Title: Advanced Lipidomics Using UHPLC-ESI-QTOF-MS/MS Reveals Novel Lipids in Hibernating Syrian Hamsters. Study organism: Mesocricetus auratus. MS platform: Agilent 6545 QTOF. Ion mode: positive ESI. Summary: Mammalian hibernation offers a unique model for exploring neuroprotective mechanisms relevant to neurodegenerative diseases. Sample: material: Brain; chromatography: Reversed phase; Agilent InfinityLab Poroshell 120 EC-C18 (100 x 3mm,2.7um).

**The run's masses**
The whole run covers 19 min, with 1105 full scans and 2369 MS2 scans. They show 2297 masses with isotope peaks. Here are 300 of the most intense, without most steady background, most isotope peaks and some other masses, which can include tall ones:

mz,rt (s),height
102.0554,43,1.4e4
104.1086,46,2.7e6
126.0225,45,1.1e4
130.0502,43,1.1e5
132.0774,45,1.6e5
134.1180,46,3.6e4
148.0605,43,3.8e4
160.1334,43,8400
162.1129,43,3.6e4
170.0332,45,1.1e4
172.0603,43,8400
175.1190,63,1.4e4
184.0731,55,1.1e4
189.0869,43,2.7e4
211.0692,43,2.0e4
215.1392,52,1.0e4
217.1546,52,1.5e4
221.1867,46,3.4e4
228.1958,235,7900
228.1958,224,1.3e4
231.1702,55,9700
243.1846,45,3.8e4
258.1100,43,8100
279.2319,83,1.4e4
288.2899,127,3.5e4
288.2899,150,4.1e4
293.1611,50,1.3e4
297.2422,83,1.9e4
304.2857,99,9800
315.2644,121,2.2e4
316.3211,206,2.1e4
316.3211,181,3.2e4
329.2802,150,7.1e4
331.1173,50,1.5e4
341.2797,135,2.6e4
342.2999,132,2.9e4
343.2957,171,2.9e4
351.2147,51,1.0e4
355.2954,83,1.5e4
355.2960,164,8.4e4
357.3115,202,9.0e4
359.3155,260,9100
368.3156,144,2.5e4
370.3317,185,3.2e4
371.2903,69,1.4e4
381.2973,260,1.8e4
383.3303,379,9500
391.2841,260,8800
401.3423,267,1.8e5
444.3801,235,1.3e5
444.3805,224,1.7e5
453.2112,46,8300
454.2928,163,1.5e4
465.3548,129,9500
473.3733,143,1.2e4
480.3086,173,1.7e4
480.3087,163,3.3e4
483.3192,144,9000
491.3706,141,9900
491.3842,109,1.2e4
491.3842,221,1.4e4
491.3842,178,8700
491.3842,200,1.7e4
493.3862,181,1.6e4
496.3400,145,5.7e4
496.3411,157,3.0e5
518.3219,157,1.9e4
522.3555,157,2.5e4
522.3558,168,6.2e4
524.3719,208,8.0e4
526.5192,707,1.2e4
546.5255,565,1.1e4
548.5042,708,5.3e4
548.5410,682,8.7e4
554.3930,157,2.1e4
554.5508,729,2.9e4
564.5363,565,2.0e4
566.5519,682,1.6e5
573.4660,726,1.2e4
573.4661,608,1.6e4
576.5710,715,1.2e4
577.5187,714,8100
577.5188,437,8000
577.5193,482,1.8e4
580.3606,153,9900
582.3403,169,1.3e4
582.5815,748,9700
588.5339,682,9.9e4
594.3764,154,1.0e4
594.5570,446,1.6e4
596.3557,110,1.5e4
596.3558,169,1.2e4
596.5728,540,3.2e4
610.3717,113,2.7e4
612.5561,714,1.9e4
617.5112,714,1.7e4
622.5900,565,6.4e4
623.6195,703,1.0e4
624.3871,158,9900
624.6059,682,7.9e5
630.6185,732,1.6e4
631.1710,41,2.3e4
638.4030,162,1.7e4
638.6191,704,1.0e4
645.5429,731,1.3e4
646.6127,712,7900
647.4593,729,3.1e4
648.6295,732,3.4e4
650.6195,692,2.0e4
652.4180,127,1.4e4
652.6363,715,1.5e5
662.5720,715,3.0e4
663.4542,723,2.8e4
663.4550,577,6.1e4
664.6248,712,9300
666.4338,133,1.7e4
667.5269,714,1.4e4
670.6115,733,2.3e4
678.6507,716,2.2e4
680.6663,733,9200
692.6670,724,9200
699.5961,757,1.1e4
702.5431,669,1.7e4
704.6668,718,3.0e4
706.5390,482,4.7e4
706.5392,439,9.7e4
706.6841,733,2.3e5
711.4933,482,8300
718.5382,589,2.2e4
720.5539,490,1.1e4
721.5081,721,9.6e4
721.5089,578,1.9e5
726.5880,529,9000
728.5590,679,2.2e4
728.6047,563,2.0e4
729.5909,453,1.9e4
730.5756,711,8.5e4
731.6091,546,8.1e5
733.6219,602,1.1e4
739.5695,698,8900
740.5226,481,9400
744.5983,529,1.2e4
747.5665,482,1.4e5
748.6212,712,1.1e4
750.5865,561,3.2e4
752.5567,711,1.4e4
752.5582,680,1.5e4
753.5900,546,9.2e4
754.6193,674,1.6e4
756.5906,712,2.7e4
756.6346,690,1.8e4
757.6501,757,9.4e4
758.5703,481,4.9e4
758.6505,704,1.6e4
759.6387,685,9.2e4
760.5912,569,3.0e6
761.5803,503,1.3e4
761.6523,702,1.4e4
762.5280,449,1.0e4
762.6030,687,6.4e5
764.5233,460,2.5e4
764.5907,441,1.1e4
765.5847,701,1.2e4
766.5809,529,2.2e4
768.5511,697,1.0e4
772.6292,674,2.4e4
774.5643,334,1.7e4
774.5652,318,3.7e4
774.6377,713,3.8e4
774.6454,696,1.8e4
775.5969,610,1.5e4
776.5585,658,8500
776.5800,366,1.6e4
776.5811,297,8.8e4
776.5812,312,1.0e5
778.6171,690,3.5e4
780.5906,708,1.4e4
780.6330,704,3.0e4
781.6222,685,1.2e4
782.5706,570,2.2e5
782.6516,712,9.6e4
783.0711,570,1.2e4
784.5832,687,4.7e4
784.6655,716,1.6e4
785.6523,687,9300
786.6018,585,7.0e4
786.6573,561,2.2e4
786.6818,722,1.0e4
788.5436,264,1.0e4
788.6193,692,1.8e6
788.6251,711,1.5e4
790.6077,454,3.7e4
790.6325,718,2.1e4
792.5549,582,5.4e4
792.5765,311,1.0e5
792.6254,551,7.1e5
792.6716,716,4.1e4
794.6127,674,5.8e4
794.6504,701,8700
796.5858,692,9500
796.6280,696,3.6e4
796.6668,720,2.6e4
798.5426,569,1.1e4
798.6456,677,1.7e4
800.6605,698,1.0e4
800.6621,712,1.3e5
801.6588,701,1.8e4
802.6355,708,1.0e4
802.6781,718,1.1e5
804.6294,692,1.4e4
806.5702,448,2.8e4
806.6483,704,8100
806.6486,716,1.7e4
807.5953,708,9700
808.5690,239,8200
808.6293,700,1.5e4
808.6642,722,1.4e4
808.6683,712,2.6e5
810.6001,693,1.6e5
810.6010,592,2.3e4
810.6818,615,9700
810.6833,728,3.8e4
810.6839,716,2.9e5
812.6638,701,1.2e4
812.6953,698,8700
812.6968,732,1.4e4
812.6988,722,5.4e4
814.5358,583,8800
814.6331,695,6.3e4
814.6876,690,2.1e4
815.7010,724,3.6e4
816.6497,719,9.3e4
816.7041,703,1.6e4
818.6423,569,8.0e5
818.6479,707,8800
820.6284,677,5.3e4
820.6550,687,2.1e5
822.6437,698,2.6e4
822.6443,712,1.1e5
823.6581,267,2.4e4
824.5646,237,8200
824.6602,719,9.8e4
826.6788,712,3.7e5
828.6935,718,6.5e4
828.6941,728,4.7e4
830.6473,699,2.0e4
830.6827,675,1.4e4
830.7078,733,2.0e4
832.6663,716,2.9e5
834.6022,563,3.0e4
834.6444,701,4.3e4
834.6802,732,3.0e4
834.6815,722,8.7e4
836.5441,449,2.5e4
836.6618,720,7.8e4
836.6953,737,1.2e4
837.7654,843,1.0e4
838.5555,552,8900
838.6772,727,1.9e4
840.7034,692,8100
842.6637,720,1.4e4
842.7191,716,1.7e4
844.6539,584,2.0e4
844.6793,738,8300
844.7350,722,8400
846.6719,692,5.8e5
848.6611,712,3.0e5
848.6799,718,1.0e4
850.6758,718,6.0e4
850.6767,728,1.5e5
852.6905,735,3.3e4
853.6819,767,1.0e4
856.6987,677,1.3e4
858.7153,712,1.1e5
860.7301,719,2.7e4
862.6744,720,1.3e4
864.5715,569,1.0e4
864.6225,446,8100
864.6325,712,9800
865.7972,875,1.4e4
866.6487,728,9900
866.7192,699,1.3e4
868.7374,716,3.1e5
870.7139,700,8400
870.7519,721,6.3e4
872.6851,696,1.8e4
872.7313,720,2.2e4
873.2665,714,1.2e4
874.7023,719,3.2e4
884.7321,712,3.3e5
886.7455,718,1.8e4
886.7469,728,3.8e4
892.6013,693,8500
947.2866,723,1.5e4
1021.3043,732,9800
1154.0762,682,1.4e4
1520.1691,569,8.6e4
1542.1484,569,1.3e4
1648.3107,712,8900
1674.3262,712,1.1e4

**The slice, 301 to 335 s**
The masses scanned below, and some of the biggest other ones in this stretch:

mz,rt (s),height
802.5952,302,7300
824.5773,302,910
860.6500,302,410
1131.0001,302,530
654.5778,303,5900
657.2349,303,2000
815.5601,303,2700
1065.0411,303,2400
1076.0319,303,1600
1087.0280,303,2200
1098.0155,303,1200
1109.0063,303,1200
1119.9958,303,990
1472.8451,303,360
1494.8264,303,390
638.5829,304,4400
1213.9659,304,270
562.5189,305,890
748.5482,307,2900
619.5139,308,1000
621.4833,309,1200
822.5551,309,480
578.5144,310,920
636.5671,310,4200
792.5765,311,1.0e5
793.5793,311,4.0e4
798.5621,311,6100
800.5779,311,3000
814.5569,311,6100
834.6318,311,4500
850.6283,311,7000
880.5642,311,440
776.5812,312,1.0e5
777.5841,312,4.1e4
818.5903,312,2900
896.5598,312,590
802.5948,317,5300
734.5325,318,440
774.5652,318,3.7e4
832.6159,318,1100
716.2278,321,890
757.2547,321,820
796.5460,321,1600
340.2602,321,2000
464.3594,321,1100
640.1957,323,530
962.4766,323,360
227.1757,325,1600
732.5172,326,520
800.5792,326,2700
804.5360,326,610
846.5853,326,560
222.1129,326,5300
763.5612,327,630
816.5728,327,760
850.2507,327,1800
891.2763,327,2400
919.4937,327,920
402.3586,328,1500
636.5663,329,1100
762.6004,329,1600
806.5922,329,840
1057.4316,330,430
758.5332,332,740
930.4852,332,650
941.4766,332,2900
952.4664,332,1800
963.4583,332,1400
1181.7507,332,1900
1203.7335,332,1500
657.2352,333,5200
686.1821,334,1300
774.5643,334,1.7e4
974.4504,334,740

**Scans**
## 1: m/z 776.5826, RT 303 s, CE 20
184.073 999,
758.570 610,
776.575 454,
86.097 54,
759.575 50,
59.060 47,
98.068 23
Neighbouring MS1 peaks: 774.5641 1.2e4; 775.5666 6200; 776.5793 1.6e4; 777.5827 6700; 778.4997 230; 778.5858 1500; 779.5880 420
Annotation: A weak lead: PC 34:1;O, C42H82NO9P, [M+H]+. This ion alone may not settle the call.
Peaks: 86.097 C5H12N+ | 184.073 C5H15NO4P+ | 758.570 C42H81NO8P+ loss of H2O | 776.575 C42H83NO9P+ (precursor)

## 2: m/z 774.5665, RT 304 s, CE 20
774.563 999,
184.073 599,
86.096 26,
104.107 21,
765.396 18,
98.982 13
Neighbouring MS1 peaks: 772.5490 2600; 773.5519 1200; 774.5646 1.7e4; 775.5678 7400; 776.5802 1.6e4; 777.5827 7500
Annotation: Ion C42H81NO9P+, likely [M+H]+ of C42H80NO9P; structure open. Class: Glycerophospholipids.
Peaks: 86.096 C5H12N+ | 184.073 C5H15NO4P+ | 774.563 C42H81NO9P+ (precursor)

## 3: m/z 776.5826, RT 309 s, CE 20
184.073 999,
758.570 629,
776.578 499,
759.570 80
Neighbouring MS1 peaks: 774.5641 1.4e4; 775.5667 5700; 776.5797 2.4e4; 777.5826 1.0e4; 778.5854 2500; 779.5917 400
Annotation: Ion formula probably C42H83NO9P+. This ion alone may not settle the call.
Peaks: 184.073 C5H15NO4P+ | 758.570 C42H81NO8P+ loss of H2O | 776.578 C42H83NO9P+ (precursor)

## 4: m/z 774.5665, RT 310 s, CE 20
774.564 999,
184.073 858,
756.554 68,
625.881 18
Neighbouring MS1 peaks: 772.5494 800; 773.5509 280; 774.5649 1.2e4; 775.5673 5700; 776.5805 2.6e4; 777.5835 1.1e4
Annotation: Likely the lipid PC 34:2;O (C42H80NO9P, [M+H]+).
Peaks: 184.073 C5H15NO4P+ | 756.554 C42H79NO8P+ loss of H2O | 774.564 C42H81NO9P+ (precursor)

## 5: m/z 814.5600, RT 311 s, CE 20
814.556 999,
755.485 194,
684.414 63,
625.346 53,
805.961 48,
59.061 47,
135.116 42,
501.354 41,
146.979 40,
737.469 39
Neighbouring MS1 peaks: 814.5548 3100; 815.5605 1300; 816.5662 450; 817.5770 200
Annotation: Ion formula probably C42H82NNaO10P+.

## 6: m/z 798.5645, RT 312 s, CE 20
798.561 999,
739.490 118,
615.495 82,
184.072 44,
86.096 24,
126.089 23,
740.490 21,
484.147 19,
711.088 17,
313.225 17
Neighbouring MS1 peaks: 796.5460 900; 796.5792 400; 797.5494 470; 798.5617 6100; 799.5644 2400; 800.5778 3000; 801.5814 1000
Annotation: Appears at about the same time as scan 1, and together they fit one molecule, C42H82NO9P, as [M+H]+ there and [M+Na]+ here. A weak lead: PC 34:1;O, C42H82NO9P, [M+Na]+.
Peaks: 86.096 C5H12N+ | 126.089 C5H13NNaO+ | 615.495 C37H68NaO5+ | 739.490 C39H73NaO9P+ loss of C3H9N | 798.561 C42H82NNaO9P+ (precursor)

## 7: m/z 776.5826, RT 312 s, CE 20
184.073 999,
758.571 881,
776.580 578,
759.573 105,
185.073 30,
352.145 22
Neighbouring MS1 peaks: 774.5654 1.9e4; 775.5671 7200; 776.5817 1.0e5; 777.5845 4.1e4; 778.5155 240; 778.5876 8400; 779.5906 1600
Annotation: Ion formula probably C42H83NO9P+. This ion alone may not settle the call.
Peaks: 184.073 C5H15NO4P+ | 758.571 C42H81NO8P+ loss of H2O | 776.580 C42H83NO9P+ (precursor)

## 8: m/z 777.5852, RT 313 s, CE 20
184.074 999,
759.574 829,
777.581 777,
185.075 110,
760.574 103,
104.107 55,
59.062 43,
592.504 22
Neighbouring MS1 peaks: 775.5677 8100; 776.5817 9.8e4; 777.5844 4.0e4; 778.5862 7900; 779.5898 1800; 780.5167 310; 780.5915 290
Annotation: Losses from the precursor: H2O to 759.574. Small ions: 104.107 C5H14NO+. Formula: undetermined. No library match.

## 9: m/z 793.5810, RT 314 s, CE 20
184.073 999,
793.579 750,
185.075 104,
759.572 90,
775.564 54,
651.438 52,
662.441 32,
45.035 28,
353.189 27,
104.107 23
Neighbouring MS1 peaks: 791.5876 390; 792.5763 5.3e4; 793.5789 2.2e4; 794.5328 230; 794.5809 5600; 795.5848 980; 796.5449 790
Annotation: Likely the lipid PC 34:1;O2 (C42H82NO10P, [M+H]+). What was isolated is the M+1 isotope of that ion.

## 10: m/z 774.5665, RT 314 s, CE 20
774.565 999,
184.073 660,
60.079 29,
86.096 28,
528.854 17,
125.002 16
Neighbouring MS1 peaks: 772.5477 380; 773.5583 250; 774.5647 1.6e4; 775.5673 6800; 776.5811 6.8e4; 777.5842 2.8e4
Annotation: Ion C42H81NO9P+, likely [M+H]+ of C42H80NO9P; structure open. Class: Glycerophospholipids.
Peaks: 86.096 C5H12N+ | 184.073 C5H15NO4P+ | 774.565 C42H81NO9P+ (precursor)

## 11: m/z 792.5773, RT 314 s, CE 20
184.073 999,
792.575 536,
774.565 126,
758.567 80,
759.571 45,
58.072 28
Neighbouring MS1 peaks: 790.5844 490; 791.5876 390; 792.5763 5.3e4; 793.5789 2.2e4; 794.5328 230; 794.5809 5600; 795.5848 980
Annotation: Likely the lipid PC 34:1;O2 (C42H82NO10P, [M+H]+).
Peaks: 184.073 C5H15NO4P+ | 774.565 C42H81NO9P+ loss of H2O | 792.575 C42H83NO10P+ (precursor)

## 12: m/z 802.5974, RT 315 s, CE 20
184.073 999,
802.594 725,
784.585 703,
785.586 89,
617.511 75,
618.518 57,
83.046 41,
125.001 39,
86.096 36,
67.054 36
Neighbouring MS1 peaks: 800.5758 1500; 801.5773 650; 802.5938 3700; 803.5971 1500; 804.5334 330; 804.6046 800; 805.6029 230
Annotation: Ion C44H85NO9P+, likely [M+H]+ of C44H84NO9P; structure open. Class: Glycerophospholipids.
Peaks: 184.073 C5H15NO4P+ | 617.511 C39H69O5+ | 784.585 C44H83NO8P+ loss of H2O | 802.594 C44H85NO9P+ (precursor)

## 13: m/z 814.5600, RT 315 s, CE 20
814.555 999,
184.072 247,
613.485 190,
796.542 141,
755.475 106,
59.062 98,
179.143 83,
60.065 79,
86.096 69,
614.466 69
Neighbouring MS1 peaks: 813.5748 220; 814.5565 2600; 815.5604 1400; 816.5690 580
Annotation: Elutes with scan 11, and the two masses fit one molecule, C42H82NO10P, as [M+H]+ there and [M+Na]+ here. That would make the ion C42H82NNaO10P+.
Peaks: 86.096 C5H12N+ | 179.143 C12H19O+ | 814.555 C42H82NNaO10P+ (precursor)

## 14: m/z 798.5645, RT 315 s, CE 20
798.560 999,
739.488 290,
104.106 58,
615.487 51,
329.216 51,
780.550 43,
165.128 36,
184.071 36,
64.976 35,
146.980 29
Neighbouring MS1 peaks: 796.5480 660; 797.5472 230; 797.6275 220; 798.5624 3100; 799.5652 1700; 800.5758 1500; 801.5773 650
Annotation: This mass peaks at the same time as that of scan 1, and together they fit one molecule, C42H82NO9P, as [M+H]+ there and [M+Na]+ here. Likely the lipid PC 34:1;O (C42H82NO9P, [M+Na]+).
Peaks: 104.106 C5H14NO+ | 165.128 C11H17O+ | 739.488 C39H73NaO9P+ loss of C3H9N | 780.550 C42H80NNaO8P+ loss of H2O | 798.560 C42H82NNaO9P+ (precursor)

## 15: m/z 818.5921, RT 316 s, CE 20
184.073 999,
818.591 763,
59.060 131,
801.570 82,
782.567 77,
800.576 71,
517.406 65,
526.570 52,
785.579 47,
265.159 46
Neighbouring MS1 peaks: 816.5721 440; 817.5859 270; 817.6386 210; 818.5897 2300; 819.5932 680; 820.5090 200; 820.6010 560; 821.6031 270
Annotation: Likely the lipid PC 36:2;O2 (C44H84NO10P, [M+H]+).
Peaks: 184.073 C5H15NO4P+ | 265.159 C19H21O+ | 782.567 C44H81NO8P+ loss of 2 H2O | 800.576 C44H83NO9P+ loss of H2O | 818.591 C44H85NO10P+ (precursor)

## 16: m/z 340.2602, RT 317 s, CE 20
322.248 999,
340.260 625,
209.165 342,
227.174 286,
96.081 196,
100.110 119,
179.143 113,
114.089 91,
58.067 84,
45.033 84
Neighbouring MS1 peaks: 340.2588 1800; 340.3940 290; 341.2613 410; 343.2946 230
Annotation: [M+H]+ of C18H33N3O3; a weak lead is O=C1CCCCCNC(=O)CCCCCNC(=O)CCCCCN1 or something close to it.
Peaks: 96.081 C6H10N+ | 179.143 C12H19O+ | 209.165 C12H21N2O+ | 322.248 C18H32N3O2+ loss of H2O | 340.260 C18H34N3O3+ (precursor)
Ranked candidates for C18H33N3O3 [M+H]+: O=C1CCCCCNC(=O)CCCCCNC(=O)CCCCCN1, p=0.42 | other, p=0.58

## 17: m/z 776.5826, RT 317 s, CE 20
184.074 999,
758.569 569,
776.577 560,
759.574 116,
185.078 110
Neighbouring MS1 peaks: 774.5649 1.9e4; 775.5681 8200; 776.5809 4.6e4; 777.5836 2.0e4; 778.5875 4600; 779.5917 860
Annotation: Elutes with scan 14, and the two masses fit one molecule, C42H82NO9P, as [M+Na]+ there and [M+H]+ here. Likely the lipid PC 34:1;O (C42H82NO9P, [M+H]+). This ion alone may not settle the call.
Peaks: 184.074 C5H15NO4P+ | 758.569 C42H81NO8P+ loss of H2O | 776.577 C42H83NO9P+ (precursor)

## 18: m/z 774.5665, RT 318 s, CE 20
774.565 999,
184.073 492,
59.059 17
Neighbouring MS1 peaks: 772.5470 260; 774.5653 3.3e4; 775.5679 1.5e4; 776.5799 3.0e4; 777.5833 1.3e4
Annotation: Ion C42H81NO9P+, likely [M+H]+ of C42H80NO9P; structure open. Class: Glycerophospholipids.
Peaks: 184.073 C5H15NO4P+ | 774.565 C42H81NO9P+ (precursor)

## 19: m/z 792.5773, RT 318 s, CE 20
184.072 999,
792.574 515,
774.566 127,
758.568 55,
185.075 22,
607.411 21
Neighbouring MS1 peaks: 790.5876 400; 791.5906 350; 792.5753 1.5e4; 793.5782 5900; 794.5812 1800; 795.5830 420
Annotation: Likely the lipid PC 34:1;O2 (C42H82NO10P, [M+H]+).
Peaks: 184.072 C5H15NO4P+ | 774.566 C42H81NO9P+ loss of H2O | 792.574 C42H83NO10P+ (precursor)

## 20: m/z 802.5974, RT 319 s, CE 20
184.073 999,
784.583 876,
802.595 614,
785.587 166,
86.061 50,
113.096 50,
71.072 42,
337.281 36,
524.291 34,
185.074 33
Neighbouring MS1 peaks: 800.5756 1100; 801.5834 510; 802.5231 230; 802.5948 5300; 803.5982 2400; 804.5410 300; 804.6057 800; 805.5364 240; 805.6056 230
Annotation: Likely the lipid PC 36:2;O (C44H84NO9P, [M+H]+). This scan alone may not settle the call.
Peaks: 86.061 C4H8NO+ | 113.096 C7H13O+ | 184.073 C5H15NO4P+ | 784.583 C44H83NO8P+ loss of H2O | 802.595 C44H85NO9P+ (precursor)

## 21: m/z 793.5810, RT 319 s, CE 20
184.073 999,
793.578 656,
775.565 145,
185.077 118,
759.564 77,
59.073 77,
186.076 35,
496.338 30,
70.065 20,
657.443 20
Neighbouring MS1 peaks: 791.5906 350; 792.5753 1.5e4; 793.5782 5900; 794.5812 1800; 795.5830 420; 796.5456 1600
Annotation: Likely the lipid PC 34:1;O2 (C42H82NO10P, [M+H]+). What was isolated is the M+1 isotope of that ion.

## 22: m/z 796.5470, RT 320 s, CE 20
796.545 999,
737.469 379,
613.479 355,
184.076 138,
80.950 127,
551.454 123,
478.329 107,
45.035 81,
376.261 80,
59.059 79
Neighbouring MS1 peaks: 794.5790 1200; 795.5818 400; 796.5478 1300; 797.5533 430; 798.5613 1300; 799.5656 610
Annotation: Elutes with scan 4, and the two masses fit one molecule, C42H80NO9P, as [M+H]+ there and [M+Na]+ here. So this ion is probably C42H80NNaO9P+.
Peaks: 184.076 C12H10NO+ | 478.329 C24H49NO6P+ | 551.454 C32H65NaO3P+ | 796.545 C42H80NNaO9P+ (precursor)

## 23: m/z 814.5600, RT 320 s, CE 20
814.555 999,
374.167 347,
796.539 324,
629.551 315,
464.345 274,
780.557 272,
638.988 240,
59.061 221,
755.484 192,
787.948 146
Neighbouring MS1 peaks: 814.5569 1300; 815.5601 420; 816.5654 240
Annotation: Comes out with scan 11, and the two masses fit one molecule, C42H82NO10P, as [M+H]+ there and [M+Na]+ here. The ion is then C42H82NNaO10P+.

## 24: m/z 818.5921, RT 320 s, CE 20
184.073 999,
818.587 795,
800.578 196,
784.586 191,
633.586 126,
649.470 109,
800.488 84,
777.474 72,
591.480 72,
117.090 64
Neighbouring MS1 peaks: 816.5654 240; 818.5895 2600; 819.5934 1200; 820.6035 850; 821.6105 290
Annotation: A weak lead: PC 36:2;O2, C44H84NO10P, [M+H]+.
Peaks: 184.073 C5H15NO4P+ | 800.578 C44H83NO9P+ loss of H2O | 818.587 C44H85NO10P+ (precursor)

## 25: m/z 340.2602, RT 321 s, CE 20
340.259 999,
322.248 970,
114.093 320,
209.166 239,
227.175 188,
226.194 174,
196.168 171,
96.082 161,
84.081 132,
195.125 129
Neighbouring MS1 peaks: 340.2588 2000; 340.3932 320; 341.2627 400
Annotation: Likely O=C1CCCCCNC(=O)CCCCCNC(=O)CCCCCN1 (C18H33N3O3, [M+H]+). This scan alone may not settle the call.
Peaks: 84.081 C5H10N+ | 195.125 C11H17NO2+• | 209.166 C12H21N2O+ | 227.175 C12H23N2O2+ | 322.248 C18H32N3O2+ loss of H2O | 340.259 C18H34N3O3+ (precursor)
Ranked candidates for C18H33N3O3 [M+H]+: O=C1CCCCCNC(=O)CCCCCNC(=O)CCCCCN1, p=0.71 | other, p=0.29

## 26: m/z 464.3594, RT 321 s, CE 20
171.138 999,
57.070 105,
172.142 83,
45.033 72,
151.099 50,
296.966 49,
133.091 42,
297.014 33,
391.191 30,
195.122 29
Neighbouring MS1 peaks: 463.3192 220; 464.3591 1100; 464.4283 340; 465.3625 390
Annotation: [M+NH4]+ of C24H46O7; probably Tetraethylene glycol di(2-ethylhexanoate), CCCCC(CC)C(=O)OCCOCCOCCOCCOC(=O)C(CC)CCCC or a near isomer.
Peaks: 45.033 C2H5O+ | 57.070 C4H9+ | 171.138 C10H19O2+
Ranked candidates for C24H46O7 [M+NH4]+: Tetraethylene glycol di(2-ethylhexanoate), CCCCC(CC)C(=O)OCCOCCOCCOCCOC(=O)C(CC)CCCC, p=0.37 | other, p=0.63

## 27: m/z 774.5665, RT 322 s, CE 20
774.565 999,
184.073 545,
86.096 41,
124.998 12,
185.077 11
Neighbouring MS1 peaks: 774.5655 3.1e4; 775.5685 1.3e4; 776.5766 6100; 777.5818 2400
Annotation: Ion C42H81NO9P+, likely [M+H]+ of C42H80NO9P; structure open. Class: Glycerophospholipids.
Peaks: 86.096 C5H12N+ | 184.073 C5H15NO4P+ | 774.565 C42H81NO9P+ (precursor)

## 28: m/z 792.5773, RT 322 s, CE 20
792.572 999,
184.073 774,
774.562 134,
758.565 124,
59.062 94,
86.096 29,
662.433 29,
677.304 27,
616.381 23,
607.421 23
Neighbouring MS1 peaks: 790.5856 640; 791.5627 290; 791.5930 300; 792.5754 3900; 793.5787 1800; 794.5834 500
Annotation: Likely the lipid PC 34:1;O2 (C42H82NO10P, [M+H]+).
Peaks: 184.073 C5H15NO4P+ | 774.562 C42H81NO9P+ loss of H2O | 792.572 C42H83NO10P+ (precursor)

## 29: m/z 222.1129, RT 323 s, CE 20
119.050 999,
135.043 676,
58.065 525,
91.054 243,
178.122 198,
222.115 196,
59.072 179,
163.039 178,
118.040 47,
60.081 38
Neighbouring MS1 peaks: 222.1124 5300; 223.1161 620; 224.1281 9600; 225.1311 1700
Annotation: Composition C12H16NO3+; not identified further. This scan alone may not settle the call.
Peaks: 58.065 C3H8N+ | 91.054 C7H7+ | 135.043 C8H7O2+ loss of C4H9NO | 163.039 C9H7O3+ loss of C3H9N | 178.122 C11H16NO+ loss of CO2 | 222.115 C12H16NO3+ (precursor)

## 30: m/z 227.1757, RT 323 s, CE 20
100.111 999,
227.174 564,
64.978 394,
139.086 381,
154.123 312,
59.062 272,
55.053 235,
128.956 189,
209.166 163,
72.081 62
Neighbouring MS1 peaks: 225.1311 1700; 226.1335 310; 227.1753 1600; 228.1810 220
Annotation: Ion formula probably C12H23N2O2+. The call may need more than this one scan.

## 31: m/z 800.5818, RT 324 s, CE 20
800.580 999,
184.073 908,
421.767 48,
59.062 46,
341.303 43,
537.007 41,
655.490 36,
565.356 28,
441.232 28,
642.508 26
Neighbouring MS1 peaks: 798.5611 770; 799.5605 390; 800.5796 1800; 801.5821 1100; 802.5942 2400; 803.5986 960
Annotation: Likely the lipid PC 36:3;O (C44H82NO9P, [M+H]+).
Peaks: 184.073 C5H15NO4P+ | 800.580 C44H83NO9P+ (precursor)

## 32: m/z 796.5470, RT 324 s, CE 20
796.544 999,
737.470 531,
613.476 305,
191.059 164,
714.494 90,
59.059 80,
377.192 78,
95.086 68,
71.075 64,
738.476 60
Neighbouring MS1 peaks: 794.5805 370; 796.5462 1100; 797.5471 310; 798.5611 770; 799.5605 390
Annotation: This mass peaks at the same time as that of scan 4, and together they fit one molecule, C42H80NO9P, as [M+H]+ there and [M+Na]+ here. A weak lead: PC 34:2;O, C42H80NO9P, [M+Na]+. This scan alone may not settle the call.
Peaks: 95.086 C7H11+ | 737.470 C39H71NaO9P+ loss of C3H9N | 796.544 C42H80NNaO9P+ (precursor)

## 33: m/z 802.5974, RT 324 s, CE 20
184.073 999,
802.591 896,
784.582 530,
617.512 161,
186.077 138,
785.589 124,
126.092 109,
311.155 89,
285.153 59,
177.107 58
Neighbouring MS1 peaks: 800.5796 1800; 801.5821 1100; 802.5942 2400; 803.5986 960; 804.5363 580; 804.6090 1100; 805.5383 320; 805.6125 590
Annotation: Ion formula probably C44H85NO9P+.
Peaks: 184.073 C5H15NO4P+ | 617.512 C39H69O5+ | 784.582 C44H83NO8P+ loss of H2O | 785.589 C44H84NO8P+• | 802.591 C44H85NO9P+ (precursor)

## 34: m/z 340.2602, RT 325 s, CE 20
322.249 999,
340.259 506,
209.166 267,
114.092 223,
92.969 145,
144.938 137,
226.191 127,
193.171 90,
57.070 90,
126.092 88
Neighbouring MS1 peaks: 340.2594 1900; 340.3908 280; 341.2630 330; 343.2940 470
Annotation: Likely O=C1CCCCCNC(=O)CCCCCNC(=O)CCCCCN1 (C18H33N3O3, [M+H]+). This scan alone may not settle the call.
Peaks: 57.070 C4H9+ | 114.092 C6H12NO+ | 126.092 C7H12NO+ | 226.191 C12H24N3O+ | 322.249 C18H32N3O2+ loss of H2O | 340.259 C18H34N3O3+ (precursor)
Ranked candidates for C18H33N3O3 [M+H]+: O=C1CCCCCNC(=O)CCCCCNC(=O)CCCCCN1, p=0.71 | other, p=0.29

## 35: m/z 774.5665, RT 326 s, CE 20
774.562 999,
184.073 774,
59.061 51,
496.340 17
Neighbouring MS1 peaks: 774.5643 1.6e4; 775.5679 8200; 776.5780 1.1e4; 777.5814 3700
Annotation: Likely the lipid PC 34:2;O (C42H80NO9P, [M+H]+).
Peaks: 184.073 C5H15NO4P+ | 774.562 C42H81NO9P+ (precursor)

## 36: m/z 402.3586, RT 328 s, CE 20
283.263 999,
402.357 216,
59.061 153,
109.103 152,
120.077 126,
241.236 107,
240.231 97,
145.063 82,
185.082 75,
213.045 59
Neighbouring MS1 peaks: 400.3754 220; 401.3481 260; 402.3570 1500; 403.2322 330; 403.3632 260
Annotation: Formula candidates: C23H48NO4+, score 0.58. If C23H48NO4+: assigned product ions: 283.263 C18H35O2+, 240.231 C15H30NO+. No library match.

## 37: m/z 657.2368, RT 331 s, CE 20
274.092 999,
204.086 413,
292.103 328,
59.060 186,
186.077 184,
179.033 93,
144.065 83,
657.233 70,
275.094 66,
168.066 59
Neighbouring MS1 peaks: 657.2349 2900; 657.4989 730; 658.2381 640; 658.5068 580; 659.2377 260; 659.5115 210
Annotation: Ion formula probably C25H41N2O18+. Class: Organooxygen compounds.
Peaks: 59.060 C2H7N2+ | 144.065 C6H10NO3+ | 168.066 C8H10NO3+ | 179.033 C9H7O4+ | 186.077 C8H12NO4+ | 204.086 C8H14NO5+ | 274.092 C11H16NO7+ | 292.103 C11H18NO8+ | 657.233 C25H41N2O18+ (precursor)

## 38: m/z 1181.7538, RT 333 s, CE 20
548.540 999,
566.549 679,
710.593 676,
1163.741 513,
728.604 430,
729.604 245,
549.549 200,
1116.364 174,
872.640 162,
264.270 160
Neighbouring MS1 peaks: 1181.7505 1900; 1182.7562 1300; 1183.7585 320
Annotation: Ion C59H109N2O21+, likely [M+H]+ of C59H108N2O21; structure open. Much of the strong signal is not assigned to this ion.

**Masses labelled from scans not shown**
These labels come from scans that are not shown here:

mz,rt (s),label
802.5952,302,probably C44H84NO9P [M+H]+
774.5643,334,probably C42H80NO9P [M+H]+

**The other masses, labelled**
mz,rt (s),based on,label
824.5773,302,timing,probably [M+Na]+ of the molecule that gives 802.5952 (C44H84NO9P)
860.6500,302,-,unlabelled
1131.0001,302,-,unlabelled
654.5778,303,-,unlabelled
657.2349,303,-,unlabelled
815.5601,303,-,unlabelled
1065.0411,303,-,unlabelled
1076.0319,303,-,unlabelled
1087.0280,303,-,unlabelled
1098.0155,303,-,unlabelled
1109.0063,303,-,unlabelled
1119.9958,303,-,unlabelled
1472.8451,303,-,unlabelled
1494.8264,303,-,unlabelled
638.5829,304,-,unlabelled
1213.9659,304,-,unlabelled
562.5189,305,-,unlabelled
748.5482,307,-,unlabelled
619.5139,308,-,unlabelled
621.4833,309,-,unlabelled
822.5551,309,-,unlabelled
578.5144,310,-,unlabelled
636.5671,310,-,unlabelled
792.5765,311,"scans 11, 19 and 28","likely PC 34:1;O2, C42H82NO10P [M+H]+"
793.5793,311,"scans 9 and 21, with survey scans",probably an isotope peak of 792.5765
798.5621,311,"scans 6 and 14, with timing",probably [M+Na]+ of the molecule that gives 776.5812 (likely PC 34:1;O)
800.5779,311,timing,probably [M+H-H2O]+ of the molecule that gives 818.5903 (likely PC 36:2;O2)
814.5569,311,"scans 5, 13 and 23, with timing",probably [M+Na]+ of the molecule that gives 792.5765 (likely PC 34:1;O2)
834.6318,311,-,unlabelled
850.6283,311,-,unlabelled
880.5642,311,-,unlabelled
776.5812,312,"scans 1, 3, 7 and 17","likely PC 34:1;O, C42H82NO9P [M+H]+"
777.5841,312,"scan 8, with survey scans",probably an isotope peak of 776.5812
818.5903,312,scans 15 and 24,"likely PC 36:2;O2, C44H84NO10P [M+H]+"
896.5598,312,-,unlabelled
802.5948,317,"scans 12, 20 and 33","likely PC 36:2;O, C44H84NO9P [M+H]+"
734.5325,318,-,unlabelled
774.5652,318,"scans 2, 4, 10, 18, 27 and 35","likely PC 34:2;O, C42H80NO9P [M+H]+"
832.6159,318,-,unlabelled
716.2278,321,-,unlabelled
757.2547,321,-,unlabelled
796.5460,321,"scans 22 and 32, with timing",probably [M+Na]+ of the molecule that gives 774.5652 (likely PC 34:2;O)
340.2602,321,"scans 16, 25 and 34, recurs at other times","likely O=C1CCCCCNC(=O)CCCCCNC(=O)CCCCCN1, C18H33N3O3 [M+H]+, usually a lab contaminant (perhaps background, or a peak's tail)"
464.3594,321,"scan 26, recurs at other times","likely Tetraethylene glycol di(2-ethylhexanoate) or an isomer, C24H46O7 [M+NH4]+, usually a lab contaminant (perhaps background, or a peak's tail)"
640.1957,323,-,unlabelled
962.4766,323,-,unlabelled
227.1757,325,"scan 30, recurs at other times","tentatively C12H23N2O2+ (perhaps background, or a peak's tail)"
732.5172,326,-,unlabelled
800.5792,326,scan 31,"likely PC 36:3;O, C44H82NO9P [M+H]+"
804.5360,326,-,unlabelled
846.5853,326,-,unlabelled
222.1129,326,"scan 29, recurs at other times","probably C12H16NO3+ (perhaps background, or a peak's tail)"
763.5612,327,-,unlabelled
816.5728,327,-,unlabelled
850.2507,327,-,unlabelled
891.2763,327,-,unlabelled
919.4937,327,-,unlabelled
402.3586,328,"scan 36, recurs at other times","unlabelled (perhaps background, or a peak's tail)"
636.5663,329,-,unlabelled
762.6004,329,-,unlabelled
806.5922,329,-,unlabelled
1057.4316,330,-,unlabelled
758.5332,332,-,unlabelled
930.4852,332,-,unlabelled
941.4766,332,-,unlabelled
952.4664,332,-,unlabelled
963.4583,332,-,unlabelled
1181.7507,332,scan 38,probably C59H108N2O21 [M+H]+ (the spectrum may be mixed)
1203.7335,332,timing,probably [M+Na]+ of the molecule that gives 1181.7507 (C59H108N2O21)
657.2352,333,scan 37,tentatively C25H41N2O18+
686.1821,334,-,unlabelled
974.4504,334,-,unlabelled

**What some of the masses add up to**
- At 302 s, 2 masses probably come from one molecule, C44H84NO9P: 802.5952 [M+H]+ and 824.5773 [M+Na]+.
- At 311 s, 2 masses probably come from one molecule, likely PC 34:1;O2 (C42H82NO10P): 792.5765 [M+H]+ and 814.5569 [M+Na]+.
- At 312 s, 2 masses probably come from one molecule, likely PC 34:1;O (C42H82NO9P): 776.5812 [M+H]+ and 798.5621 [M+Na]+.
- At 312 s, 2 masses probably come from one molecule, likely PC 36:2;O2 (C44H84NO10P): 818.5903 [M+H]+ and 800.5779 [M+H-H2O]+.
- At 318 s, 2 masses probably come from one molecule, likely PC 34:2;O (C42H80NO9P): 774.5652 [M+H]+ and 796.5460 [M+Na]+.
- At 332 s, 2 masses probably come from one molecule, C59H108N2O21: 1181.7507 [M+H]+ and 1203.7335 [M+Na]+.